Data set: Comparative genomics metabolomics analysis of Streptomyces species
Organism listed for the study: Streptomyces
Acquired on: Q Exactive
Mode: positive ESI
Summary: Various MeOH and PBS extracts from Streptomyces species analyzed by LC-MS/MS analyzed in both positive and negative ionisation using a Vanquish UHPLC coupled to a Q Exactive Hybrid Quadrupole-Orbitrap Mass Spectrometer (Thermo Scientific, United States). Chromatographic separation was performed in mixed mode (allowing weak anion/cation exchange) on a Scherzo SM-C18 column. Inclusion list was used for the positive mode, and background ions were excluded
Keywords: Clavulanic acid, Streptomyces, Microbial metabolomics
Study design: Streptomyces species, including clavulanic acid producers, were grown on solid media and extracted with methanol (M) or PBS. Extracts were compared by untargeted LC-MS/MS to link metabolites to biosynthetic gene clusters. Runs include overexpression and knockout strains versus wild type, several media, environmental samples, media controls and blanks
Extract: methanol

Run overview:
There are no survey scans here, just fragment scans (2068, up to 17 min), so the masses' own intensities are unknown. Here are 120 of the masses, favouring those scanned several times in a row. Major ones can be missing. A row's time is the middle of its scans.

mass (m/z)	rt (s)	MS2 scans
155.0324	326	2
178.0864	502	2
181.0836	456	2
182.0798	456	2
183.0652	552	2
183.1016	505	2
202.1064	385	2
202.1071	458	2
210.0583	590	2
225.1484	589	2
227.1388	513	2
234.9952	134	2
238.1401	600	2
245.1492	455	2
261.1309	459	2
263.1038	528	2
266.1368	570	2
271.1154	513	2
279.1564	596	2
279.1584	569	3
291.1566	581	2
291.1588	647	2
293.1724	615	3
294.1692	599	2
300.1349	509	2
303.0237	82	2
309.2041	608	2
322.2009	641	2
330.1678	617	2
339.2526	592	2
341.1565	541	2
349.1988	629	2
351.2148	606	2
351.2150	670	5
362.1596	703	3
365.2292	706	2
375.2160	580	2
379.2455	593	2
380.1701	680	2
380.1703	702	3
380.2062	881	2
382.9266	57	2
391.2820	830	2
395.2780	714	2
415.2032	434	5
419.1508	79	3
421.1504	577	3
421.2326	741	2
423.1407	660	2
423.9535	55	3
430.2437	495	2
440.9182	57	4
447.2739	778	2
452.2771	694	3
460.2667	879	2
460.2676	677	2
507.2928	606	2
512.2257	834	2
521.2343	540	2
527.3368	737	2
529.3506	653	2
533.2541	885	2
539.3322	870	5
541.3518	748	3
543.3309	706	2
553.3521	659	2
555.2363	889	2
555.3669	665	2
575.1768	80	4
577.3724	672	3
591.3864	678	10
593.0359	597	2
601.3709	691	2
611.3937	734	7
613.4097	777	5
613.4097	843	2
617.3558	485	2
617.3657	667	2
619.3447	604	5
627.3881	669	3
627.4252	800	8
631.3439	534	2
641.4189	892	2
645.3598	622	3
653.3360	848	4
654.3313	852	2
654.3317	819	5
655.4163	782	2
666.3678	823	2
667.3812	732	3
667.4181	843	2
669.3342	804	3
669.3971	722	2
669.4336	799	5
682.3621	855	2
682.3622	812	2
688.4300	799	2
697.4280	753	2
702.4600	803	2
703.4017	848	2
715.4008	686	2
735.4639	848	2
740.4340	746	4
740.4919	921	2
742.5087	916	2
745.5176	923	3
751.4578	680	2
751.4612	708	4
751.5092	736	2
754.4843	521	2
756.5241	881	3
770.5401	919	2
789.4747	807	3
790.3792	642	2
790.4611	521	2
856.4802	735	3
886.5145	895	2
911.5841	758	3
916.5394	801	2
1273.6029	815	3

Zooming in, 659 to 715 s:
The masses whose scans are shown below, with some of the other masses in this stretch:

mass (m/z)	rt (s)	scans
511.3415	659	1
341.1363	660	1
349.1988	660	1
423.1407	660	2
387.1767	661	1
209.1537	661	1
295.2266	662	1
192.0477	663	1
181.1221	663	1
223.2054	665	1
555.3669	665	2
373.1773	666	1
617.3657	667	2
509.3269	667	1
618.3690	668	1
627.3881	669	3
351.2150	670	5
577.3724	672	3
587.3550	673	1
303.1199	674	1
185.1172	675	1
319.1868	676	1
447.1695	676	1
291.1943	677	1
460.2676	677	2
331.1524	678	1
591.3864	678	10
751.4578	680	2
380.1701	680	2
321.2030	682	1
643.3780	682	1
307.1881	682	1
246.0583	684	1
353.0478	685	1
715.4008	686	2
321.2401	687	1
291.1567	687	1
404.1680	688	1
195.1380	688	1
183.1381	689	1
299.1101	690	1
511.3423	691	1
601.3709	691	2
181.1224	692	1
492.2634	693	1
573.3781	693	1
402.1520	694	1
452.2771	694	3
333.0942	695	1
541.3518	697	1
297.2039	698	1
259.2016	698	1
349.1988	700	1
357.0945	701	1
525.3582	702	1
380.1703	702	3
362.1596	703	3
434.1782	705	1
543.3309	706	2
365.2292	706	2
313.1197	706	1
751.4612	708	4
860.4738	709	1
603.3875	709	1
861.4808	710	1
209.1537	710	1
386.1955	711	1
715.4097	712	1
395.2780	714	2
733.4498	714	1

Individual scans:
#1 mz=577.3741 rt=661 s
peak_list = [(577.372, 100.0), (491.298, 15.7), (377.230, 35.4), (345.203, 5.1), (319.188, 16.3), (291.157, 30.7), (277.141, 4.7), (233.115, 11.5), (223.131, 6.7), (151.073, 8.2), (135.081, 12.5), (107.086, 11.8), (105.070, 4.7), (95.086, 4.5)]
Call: By mass alone: 135.081 C9H11O+, 107.086 C8H11+, 105.070 C8H9+, 95.086 C7H11+.

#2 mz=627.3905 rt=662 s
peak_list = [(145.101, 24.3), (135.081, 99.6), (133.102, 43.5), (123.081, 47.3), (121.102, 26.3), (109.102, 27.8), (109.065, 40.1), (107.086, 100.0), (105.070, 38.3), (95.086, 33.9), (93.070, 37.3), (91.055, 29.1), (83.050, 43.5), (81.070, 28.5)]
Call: Level 4: C37H54O8 | [M+H]+.
Peak formulas, by exact mass: 81.070: C6H9+ | 83.050: C5H7O+ | 91.055: C7H7+ | 93.070: C7H9+ | 95.086: C7H11+ | 105.070: C8H9+ | 107.086: C8H11+ | 109.065: C7H9O+ | 109.102: C8H13+ | 121.102: C9H13+ | 123.081: C8H11O+ | 133.102: C10H13+ | 135.081: C9H11O+ | 145.101: C11H13+

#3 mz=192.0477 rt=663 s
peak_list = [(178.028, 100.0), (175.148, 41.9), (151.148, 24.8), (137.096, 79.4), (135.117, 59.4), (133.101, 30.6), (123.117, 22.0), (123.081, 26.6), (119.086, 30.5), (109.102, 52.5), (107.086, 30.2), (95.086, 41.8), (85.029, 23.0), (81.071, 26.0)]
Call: Unknown.

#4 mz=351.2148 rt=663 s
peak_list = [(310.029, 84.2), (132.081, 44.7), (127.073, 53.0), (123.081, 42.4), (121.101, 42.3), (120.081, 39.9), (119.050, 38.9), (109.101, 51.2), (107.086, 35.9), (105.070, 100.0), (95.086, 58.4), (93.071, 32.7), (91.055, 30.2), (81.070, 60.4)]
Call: By mass alone: 132.081 C9H10N+, 123.081 C8H11O+, 121.101 C9H13+, 120.081 C8H10N+, 109.101 C8H13+, 107.086 C8H11+, 105.070 C8H9+, 95.086 C7H11+, 93.071 C7H9+, 91.055 C7H7+, 81.070 C6H9+. Often a marker: 120.081 (phenylalanine immonium), 91.055 (benzyl or tropylium); isomers are possible.

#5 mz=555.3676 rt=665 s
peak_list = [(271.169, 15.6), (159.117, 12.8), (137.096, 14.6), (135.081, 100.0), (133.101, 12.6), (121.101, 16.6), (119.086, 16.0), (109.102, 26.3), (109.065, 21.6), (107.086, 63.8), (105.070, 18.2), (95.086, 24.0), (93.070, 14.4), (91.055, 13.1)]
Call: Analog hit: Alisol F 24-acetate | CC(=O)OC(C1CC(C)C2=C3CC(O)C4C5(C)CCC(=O)C(C)(C)C5CCC4(C)C3(C)CC2O1)C(C)(C)O | [M+H-H2O]+ | delta +42.0106 | +C2H2O. 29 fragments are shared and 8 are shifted. Ion formula C34H51O6+. The link is tentative.
Peak formulas, by exact mass: 91.055: C7H7+ | 93.070: C7H9+ | 95.086: C7H11+ | 105.070: C8H9+ | 107.086: C8H11+ | 109.065: C7H9O+ | 109.102: C8H13+ | 119.086: C9H11+ | 121.101: C9H13+ | 133.101: C10H13+ | 135.081: C9H11O+ | 137.096: C9H13O+ | 159.117: C12H15+

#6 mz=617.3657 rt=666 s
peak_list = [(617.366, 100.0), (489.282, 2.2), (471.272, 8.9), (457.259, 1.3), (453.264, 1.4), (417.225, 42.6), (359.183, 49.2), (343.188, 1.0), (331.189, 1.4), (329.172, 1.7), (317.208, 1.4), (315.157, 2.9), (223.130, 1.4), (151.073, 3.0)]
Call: Best ion formula, uncertain: C33H54NaO9+.
Peak formulas, by exact mass: 151.073: C7H12NaO2+ | 315.157: C17H24NaO4+ | 417.225: C22H34NaO6+ | 471.272: C26H40NaO6+ | 617.366: C33H54NaO9+ precursor

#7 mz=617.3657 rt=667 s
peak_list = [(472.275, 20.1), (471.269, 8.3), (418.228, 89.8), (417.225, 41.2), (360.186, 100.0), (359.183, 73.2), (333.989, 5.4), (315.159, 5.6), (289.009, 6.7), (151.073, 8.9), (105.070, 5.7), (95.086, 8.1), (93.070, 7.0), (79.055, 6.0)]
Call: Best ion formula, uncertain: C31H49N6O7+. This spectrum alone may not be enough to confirm it.

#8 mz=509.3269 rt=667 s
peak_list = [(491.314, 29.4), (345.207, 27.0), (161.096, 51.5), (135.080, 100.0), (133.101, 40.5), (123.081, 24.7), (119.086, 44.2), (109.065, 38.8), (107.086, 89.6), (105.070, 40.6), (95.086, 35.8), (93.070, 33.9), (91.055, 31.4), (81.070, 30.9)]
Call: Best ion formula, uncertain: C32H45O5+.
Peak formulas, by exact mass: 81.070: C6H9+ | 91.055: C7H7+ | 93.070: C7H9+ | 95.086: C7H11+ | 105.070: C8H9+ | 107.086: C8H11+ | 109.065: C7H9O+ | 119.086: C9H11+ | 123.081: C8H11O+ | 133.101: C10H13+ | 135.080: C9H11O+ | 161.096: C11H13O+ | 345.207: C21H29O4+

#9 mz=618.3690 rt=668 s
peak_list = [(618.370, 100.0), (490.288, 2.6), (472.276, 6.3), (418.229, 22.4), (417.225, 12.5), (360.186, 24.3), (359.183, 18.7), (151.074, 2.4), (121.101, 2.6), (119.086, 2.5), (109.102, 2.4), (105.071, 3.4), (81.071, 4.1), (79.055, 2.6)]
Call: By mass alone: 121.101 C9H13+, 119.086 C9H11+, 109.102 C8H13+, 105.071 C8H9+, 79.055 C6H7+.

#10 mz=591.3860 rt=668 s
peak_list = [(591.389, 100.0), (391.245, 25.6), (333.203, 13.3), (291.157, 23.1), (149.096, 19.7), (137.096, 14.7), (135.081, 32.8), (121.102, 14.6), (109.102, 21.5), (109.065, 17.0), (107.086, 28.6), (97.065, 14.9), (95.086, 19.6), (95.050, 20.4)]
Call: By mass alone: 149.096 C10H13O+, 137.096 C9H13O+, 135.081 C9H11O+, 121.102 C9H13+, 109.102 C8H13+, 109.065 C7H9O+, 107.086 C8H11+, 97.065 C6H9O+, 95.086 C7H11+, 95.050 C6H7O+.

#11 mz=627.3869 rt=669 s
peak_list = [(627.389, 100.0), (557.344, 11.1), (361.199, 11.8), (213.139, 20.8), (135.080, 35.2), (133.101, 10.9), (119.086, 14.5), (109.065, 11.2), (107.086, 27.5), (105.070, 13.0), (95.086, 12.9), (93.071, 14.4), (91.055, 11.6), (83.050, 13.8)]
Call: By mass alone: 135.080 C9H11O+, 133.101 C10H13+, 119.086 C9H11+, 109.065 C7H9O+, 107.086 C8H11+, 105.070 C8H9+, 95.086 C7H11+, 93.071 C7H9+, 91.055 C7H7+, 83.050 C5H7O+. Often a marker: 91.055 (benzyl or tropylium); isomers are possible.

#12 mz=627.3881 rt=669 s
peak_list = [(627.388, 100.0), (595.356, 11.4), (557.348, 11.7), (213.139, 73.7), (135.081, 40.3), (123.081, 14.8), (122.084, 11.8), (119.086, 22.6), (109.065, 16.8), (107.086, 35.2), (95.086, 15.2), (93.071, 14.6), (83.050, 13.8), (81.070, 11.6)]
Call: By mass alone: 135.081 C9H11O+, 123.081 C8H11O+, 119.086 C9H11+, 109.065 C7H9O+, 107.086 C8H11+, 95.086 C7H11+, 93.071 C7H9+, 83.050 C5H7O+, 81.070 C6H9+.

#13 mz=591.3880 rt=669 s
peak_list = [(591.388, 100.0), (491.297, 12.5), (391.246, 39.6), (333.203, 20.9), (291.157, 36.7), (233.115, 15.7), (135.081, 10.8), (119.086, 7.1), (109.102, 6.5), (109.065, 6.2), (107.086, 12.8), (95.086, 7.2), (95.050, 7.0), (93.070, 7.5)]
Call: Best ion formula, uncertain: C34H55O8+. This ion alone may not settle the call.

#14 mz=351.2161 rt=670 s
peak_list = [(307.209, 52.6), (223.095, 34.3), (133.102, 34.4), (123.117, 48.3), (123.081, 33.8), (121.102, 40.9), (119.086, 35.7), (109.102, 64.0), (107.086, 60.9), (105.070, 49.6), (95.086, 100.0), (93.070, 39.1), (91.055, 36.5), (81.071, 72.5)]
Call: By mass alone: 133.102 C10H13+, 123.117 C9H15+, 123.081 C8H11O+, 121.102 C9H13+, 119.086 C9H11+, 109.102 C8H13+, 107.086 C8H11+, 105.070 C8H9+, 95.086 C7H11+, 93.070 C7H9+, 91.055 C7H7+, 81.071 C6H9+. Often a marker: 91.055 (benzyl or tropylium); isomers are possible.

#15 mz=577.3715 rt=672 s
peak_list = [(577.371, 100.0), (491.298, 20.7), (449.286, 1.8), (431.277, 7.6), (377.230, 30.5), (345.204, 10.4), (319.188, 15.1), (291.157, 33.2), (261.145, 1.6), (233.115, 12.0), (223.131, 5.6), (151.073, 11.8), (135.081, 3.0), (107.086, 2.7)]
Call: By mass alone: 135.081 C9H11O+, 107.086 C8H11+.

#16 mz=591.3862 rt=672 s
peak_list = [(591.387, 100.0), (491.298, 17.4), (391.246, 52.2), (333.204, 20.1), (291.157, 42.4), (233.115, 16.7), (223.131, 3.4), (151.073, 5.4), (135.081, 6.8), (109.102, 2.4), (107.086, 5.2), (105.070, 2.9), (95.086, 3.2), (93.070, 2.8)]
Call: By mass alone: 135.081 C9H11O+, 107.086 C8H11+, 105.070 C8H9+, 95.086 C7H11+, 93.070 C7H9+.

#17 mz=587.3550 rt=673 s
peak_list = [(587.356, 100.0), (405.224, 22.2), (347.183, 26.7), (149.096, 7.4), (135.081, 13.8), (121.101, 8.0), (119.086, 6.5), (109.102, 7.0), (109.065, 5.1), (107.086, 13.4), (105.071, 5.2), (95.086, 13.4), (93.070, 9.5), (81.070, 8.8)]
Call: Ranked ion formulas (unconfirmed): C29H51N2O10+ 0.09. By mass alone: 135.081 C9H11O+, 121.101 C9H13+, 119.086 C9H11+, 109.102 C8H13+, 109.065 C7H9O+, 107.086 C8H11+, 105.071 C8H9+, 95.086 C7H11+, 93.070 C7H9+, 81.070 C6H9+.

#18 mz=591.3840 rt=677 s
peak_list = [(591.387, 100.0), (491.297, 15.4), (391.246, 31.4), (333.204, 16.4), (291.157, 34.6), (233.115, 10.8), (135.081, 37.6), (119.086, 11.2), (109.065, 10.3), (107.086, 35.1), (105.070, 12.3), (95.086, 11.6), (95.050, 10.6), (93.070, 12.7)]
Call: By mass alone: 135.081 C9H11O+, 119.086 C9H11+, 109.065 C7H9O+, 107.086 C8H11+, 105.070 C8H9+, 95.086 C7H11+, 95.050 C6H7O+, 93.070 C7H9+.

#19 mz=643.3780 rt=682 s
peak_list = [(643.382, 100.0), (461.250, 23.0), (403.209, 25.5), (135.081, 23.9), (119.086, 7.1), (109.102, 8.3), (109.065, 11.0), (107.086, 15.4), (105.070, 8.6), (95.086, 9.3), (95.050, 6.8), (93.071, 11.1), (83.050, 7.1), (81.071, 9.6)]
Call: By mass alone: 135.081 C9H11O+, 119.086 C9H11+, 109.102 C8H13+, 109.065 C7H9O+, 107.086 C8H11+, 105.070 C8H9+, 95.086 C7H11+, 93.071 C7H9+, 81.071 C6H9+.

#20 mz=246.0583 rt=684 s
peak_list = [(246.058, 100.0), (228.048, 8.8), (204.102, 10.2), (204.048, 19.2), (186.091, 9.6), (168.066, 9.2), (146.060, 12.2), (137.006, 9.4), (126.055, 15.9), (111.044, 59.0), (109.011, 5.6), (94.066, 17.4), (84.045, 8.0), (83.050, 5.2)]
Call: Likely formula C13H11NO2S ([M+H]+, ion C13H12NO2S+).
Peak formulas, by exact mass: 83.050: C5H7O+ | 84.045: C4H6NO+ | 94.066: C6H8N+ | 109.011: C6H5S+ | 111.044: C6H7O2+ | 126.055: C6H8NO2+ | 137.006: C7H5OS+ | 146.060: C9H8NO+ | 186.091: C12H12NO+ | 204.048: C11H10NOS+ | 228.048: C13H10NOS+ | 246.058: C13H12NO2S+ precursor

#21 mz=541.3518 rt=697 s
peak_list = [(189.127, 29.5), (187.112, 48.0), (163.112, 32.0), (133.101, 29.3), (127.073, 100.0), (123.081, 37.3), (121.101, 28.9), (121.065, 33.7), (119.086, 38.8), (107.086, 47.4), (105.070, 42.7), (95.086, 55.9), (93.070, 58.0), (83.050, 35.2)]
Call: Likely formula C33H48O6 ([M+H]+, ion C33H49O6+).
Chance of each structure for C33H48O6 [M+H]+: Leptomycin, CCC(C=CC1OC(=O)C=CC1C)=CC(C)CC=CC(C)=CC(C)C(=O)C(C)C(O)C(C)CC(C)=CC(=O)O (0.19) | not listed (0.81)
Peak formulas, by exact mass: 83.050: C5H7O+ | 93.070: C7H9+ | 95.086: C7H11+ | 105.070: C8H9+ | 107.086: C8H11+ | 119.086: C9H11+ | 121.065: C8H9O+ | 121.101: C9H13+ | 123.081: C8H11O+ | 133.101: C10H13+ | 163.112: C11H15O+ | 187.112: C13H15O+ | 189.127: C13H17O+

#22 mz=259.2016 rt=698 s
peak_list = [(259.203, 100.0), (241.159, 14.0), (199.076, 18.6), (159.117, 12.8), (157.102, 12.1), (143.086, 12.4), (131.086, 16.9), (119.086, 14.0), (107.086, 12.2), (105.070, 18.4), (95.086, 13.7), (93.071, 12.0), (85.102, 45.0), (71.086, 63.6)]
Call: Likely formula C13H26N2O3 ([M+H]+, ion C13H27N2O3+).
Peak formulas, by exact mass: 71.086: C5H11+ | 85.102: C6H13+ | 93.071: C7H9+ | 95.086: C7H11+ | 105.070: C8H9+ | 107.086: C8H11+ | 119.086: C9H11+ | 131.086: C10H11+ | 159.117: C12H15+ | 259.203: C13H27N2O3+ precursor

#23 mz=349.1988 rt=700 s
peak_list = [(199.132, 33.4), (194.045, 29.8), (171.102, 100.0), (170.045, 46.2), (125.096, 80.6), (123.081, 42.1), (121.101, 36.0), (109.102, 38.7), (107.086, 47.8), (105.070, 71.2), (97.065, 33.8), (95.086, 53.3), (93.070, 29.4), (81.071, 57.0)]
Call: Ranked ion formulas (unconfirmed): C18H30NaO5+ 0.09. By mass alone: 171.102 C9H15O3+, 125.096 C8H13O+, 123.081 C8H11O+, 121.101 C9H13+, 109.102 C8H13+, 107.086 C8H11+, 105.070 C8H9+, 97.065 C6H9O+, 95.086 C7H11+, 93.070 C7H9+, 81.071 C6H9+.

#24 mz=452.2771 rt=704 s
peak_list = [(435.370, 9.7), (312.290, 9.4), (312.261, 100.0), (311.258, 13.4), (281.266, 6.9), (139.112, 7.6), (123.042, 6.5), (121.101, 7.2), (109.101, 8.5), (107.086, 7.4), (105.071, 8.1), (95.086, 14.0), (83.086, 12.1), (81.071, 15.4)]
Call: Ion formula C21H43NO7P+; adduct and structure open. This scan alone may not settle the call.

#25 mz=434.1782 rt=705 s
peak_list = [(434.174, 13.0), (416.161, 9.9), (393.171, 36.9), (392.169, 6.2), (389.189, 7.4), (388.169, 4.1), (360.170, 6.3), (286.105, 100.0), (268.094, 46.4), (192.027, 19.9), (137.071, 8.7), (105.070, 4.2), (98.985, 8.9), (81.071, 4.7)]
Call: Best ion formula, uncertain: C20H29NNaO8+. This ion alone may not settle the call.
Peak formulas, by exact mass: 81.071: C6H9+ | 105.070: C8H9+ | 192.027: C7H7NNaO4+ | 268.094: C14H15NNaO3+ | 286.105: C14H17NNaO4+ | 392.169: C18H27NNaO7+

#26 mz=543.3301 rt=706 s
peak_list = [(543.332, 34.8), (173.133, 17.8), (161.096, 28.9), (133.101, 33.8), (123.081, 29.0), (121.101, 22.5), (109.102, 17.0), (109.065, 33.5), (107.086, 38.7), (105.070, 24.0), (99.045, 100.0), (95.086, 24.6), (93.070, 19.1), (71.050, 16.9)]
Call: Best ion formula, uncertain: C30H48NaO7+. This ion alone may not settle the call.
Peak formulas, by exact mass: 71.050: C4H7O+ | 93.070: C7H9+ | 95.086: C7H11+ | 99.045: C5H7O2+ | 105.070: C8H9+ | 107.086: C8H11+ | 109.065: C7H9O+ | 109.102: C8H13+ | 121.101: C9H13+ | 123.081: C8H11O+ | 133.101: C10H13+ | 161.096: C11H13O+ | 173.133: C13H17+ | 543.332: C30H48NaO7+ precursor

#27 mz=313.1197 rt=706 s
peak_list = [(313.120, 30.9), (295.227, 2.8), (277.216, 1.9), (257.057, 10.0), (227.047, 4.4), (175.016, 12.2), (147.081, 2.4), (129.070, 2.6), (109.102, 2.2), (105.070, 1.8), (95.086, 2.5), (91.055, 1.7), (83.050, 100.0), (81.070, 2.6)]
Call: Ranked ion formulas (unconfirmed): C15H22O5P+ 0.50; C20H18NaO2+ 0.10. The first would be C15H21O5P as [M+H]+. If C15H22O5P+: peaks explained: 257.057 C11H14O5P+, 227.047 C10H12O4P+, 175.016 C6H8O4P+, 83.050 C5H7O+. Precursor loses C4H8 to 257.057.

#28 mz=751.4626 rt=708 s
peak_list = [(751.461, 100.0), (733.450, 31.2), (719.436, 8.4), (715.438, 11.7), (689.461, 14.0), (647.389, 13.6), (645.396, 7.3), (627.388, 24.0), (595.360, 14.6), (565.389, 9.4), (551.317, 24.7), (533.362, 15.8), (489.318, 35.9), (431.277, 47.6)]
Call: Best ion formula, uncertain: C39H68NaO12+.

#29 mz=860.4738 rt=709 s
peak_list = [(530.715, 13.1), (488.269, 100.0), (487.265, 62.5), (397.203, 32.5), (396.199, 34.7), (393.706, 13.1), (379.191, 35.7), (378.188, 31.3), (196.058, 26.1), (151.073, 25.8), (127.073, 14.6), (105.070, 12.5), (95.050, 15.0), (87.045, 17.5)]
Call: Ion formula C44H71NNaO14+; adduct and structure open. Likely class: Macrolides and analogues.
Peak formulas, by exact mass: 87.045: C4H7O2+ | 95.050: C6H7O+ | 105.070: C8H9+ | 127.073: C5H12NaO2+ | 151.073: C7H12NaO2+ | 196.058: C7H11NNaO4+ | 379.191: C24H27O4+ | 396.199: C18H31NNaO7+ | 397.203: C24H29O5+

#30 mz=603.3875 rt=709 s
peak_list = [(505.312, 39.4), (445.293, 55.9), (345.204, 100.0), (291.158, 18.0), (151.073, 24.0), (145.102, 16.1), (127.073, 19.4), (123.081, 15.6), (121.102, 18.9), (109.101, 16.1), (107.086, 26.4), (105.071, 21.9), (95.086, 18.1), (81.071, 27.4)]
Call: By mass alone: 145.102 C11H13+, 123.081 C8H11O+, 121.102 C9H13+, 109.101 C8H13+, 107.086 C8H11+, 105.071 C8H9+, 95.086 C7H11+.

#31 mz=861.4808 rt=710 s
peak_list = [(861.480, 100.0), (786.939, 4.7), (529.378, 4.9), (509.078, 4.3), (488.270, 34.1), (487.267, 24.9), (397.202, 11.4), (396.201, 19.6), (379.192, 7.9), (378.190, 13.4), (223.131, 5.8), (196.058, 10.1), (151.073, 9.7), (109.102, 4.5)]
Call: Likely formula C44H71NO14 ([M+Na]+, ion C44H71NNaO14+). Likely class: Macrolides and analogues. What was isolated is the M+1 isotope of that ion.

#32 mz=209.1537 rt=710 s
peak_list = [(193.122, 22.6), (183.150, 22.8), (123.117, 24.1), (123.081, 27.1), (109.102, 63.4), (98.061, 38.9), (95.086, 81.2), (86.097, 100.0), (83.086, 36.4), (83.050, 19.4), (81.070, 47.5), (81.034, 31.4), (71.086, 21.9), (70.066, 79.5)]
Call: By mass alone: 123.117 C9H15+, 123.081 C8H11O+, 109.102 C8H13+, 95.086 C7H11+, 86.097 C5H12N+, 83.086 C6H11+, 83.050 C5H7O+, 81.070 C6H9+, 81.034 C5H5O+. Often a marker: 86.097 (leucine or isoleucine immonium); isomers are possible.

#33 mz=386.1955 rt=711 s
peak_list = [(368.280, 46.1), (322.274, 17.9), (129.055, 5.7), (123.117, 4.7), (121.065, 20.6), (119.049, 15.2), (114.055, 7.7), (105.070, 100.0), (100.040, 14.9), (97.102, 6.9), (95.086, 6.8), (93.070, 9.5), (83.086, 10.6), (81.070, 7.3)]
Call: Likely formula C22H24O5 ([M+NH4]+, ion C22H28NO5+). This scan alone may not settle the call.
Peak formulas, by exact mass: 81.070: C6H9+ | 83.086: C6H11+ | 93.070: C7H9+ | 95.086: C7H11+ | 97.102: C7H13+ | 105.070: C8H9+ | 119.049: C8H7O+ | 121.065: C8H9O+ | 123.117: C9H15+ | 129.055: C6H9O3+

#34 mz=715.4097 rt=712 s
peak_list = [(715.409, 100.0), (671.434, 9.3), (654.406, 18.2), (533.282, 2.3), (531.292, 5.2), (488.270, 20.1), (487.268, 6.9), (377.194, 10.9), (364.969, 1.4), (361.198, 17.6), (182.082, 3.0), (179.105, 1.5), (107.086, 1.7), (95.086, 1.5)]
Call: By mass alone: 107.086 C8H11+, 95.086 C7H11+.

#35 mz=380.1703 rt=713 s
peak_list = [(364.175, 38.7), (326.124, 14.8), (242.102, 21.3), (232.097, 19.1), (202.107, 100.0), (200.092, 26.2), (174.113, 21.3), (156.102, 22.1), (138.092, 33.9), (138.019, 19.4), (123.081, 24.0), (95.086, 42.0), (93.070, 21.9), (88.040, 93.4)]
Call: Ion formula C19H26NO7+; adduct and structure open.
Peak formulas, by exact mass: 88.040: C3H6NO2+ | 93.070: C7H9+ | 95.086: C7H11+ | 123.081: C8H11O+ | 138.019: C6H4NO3+ | 138.092: C8H12NO+ | 156.102: C8H14NO2+ | 174.113: C8H16NO3+ | 200.092: C9H14NO4+ | 202.107: C9H16NO4+ | 232.097: C13H14NO3+ | 326.124: C15H20NO7+

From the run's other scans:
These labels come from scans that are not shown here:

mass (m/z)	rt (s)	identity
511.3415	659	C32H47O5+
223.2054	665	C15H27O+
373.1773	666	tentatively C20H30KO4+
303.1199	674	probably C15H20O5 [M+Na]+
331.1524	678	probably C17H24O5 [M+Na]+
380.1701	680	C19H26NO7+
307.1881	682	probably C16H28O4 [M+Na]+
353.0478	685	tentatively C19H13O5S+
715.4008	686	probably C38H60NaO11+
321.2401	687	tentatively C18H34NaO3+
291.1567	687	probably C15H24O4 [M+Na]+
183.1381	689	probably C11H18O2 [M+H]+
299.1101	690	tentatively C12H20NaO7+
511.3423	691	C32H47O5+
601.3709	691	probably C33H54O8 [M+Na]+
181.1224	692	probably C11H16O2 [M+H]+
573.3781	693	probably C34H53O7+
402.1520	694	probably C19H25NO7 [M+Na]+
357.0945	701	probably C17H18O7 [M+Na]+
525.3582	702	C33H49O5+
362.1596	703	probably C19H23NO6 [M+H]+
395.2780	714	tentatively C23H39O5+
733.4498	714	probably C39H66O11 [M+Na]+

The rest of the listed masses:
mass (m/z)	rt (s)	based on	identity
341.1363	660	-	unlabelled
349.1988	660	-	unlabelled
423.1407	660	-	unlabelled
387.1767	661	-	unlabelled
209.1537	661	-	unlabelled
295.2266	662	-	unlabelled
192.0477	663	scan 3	unlabelled
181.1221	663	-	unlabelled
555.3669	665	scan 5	C34H51O6+
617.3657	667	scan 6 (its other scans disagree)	tentatively C33H54NaO9+
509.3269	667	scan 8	tentatively C32H45O5+
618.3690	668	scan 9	unlabelled
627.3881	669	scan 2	probably C37H54O8 [M+H]+
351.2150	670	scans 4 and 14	unlabelled
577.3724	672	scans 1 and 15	unlabelled
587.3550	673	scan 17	unlabelled
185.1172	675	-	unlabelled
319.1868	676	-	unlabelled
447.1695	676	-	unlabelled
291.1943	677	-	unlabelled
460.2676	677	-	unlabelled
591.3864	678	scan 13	tentatively C34H55O8+
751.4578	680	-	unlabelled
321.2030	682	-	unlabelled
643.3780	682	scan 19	unlabelled
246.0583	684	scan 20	probably C13H11NO2S [M+H]+
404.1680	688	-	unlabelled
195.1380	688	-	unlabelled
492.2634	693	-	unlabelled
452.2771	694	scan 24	probably C21H43NO7P+
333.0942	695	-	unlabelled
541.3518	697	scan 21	probably C33H48O6 [M+H]+
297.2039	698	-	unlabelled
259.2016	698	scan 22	probably C13H26N2O3 [M+H]+
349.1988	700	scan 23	unlabelled
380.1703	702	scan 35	C19H26NO7+
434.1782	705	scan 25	tentatively C20H29NNaO8+
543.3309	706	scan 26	tentatively C30H48NaO7+
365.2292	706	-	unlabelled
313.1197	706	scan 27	unlabelled
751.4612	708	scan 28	tentatively C39H68NaO12+
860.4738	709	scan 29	C44H71NNaO14+
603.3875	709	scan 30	unlabelled
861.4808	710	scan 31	perhaps an isotope peak of C44H71NNaO14+
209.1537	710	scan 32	unlabelled
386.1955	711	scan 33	probably C22H24O5 [M+NH4]+
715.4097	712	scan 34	unlabelled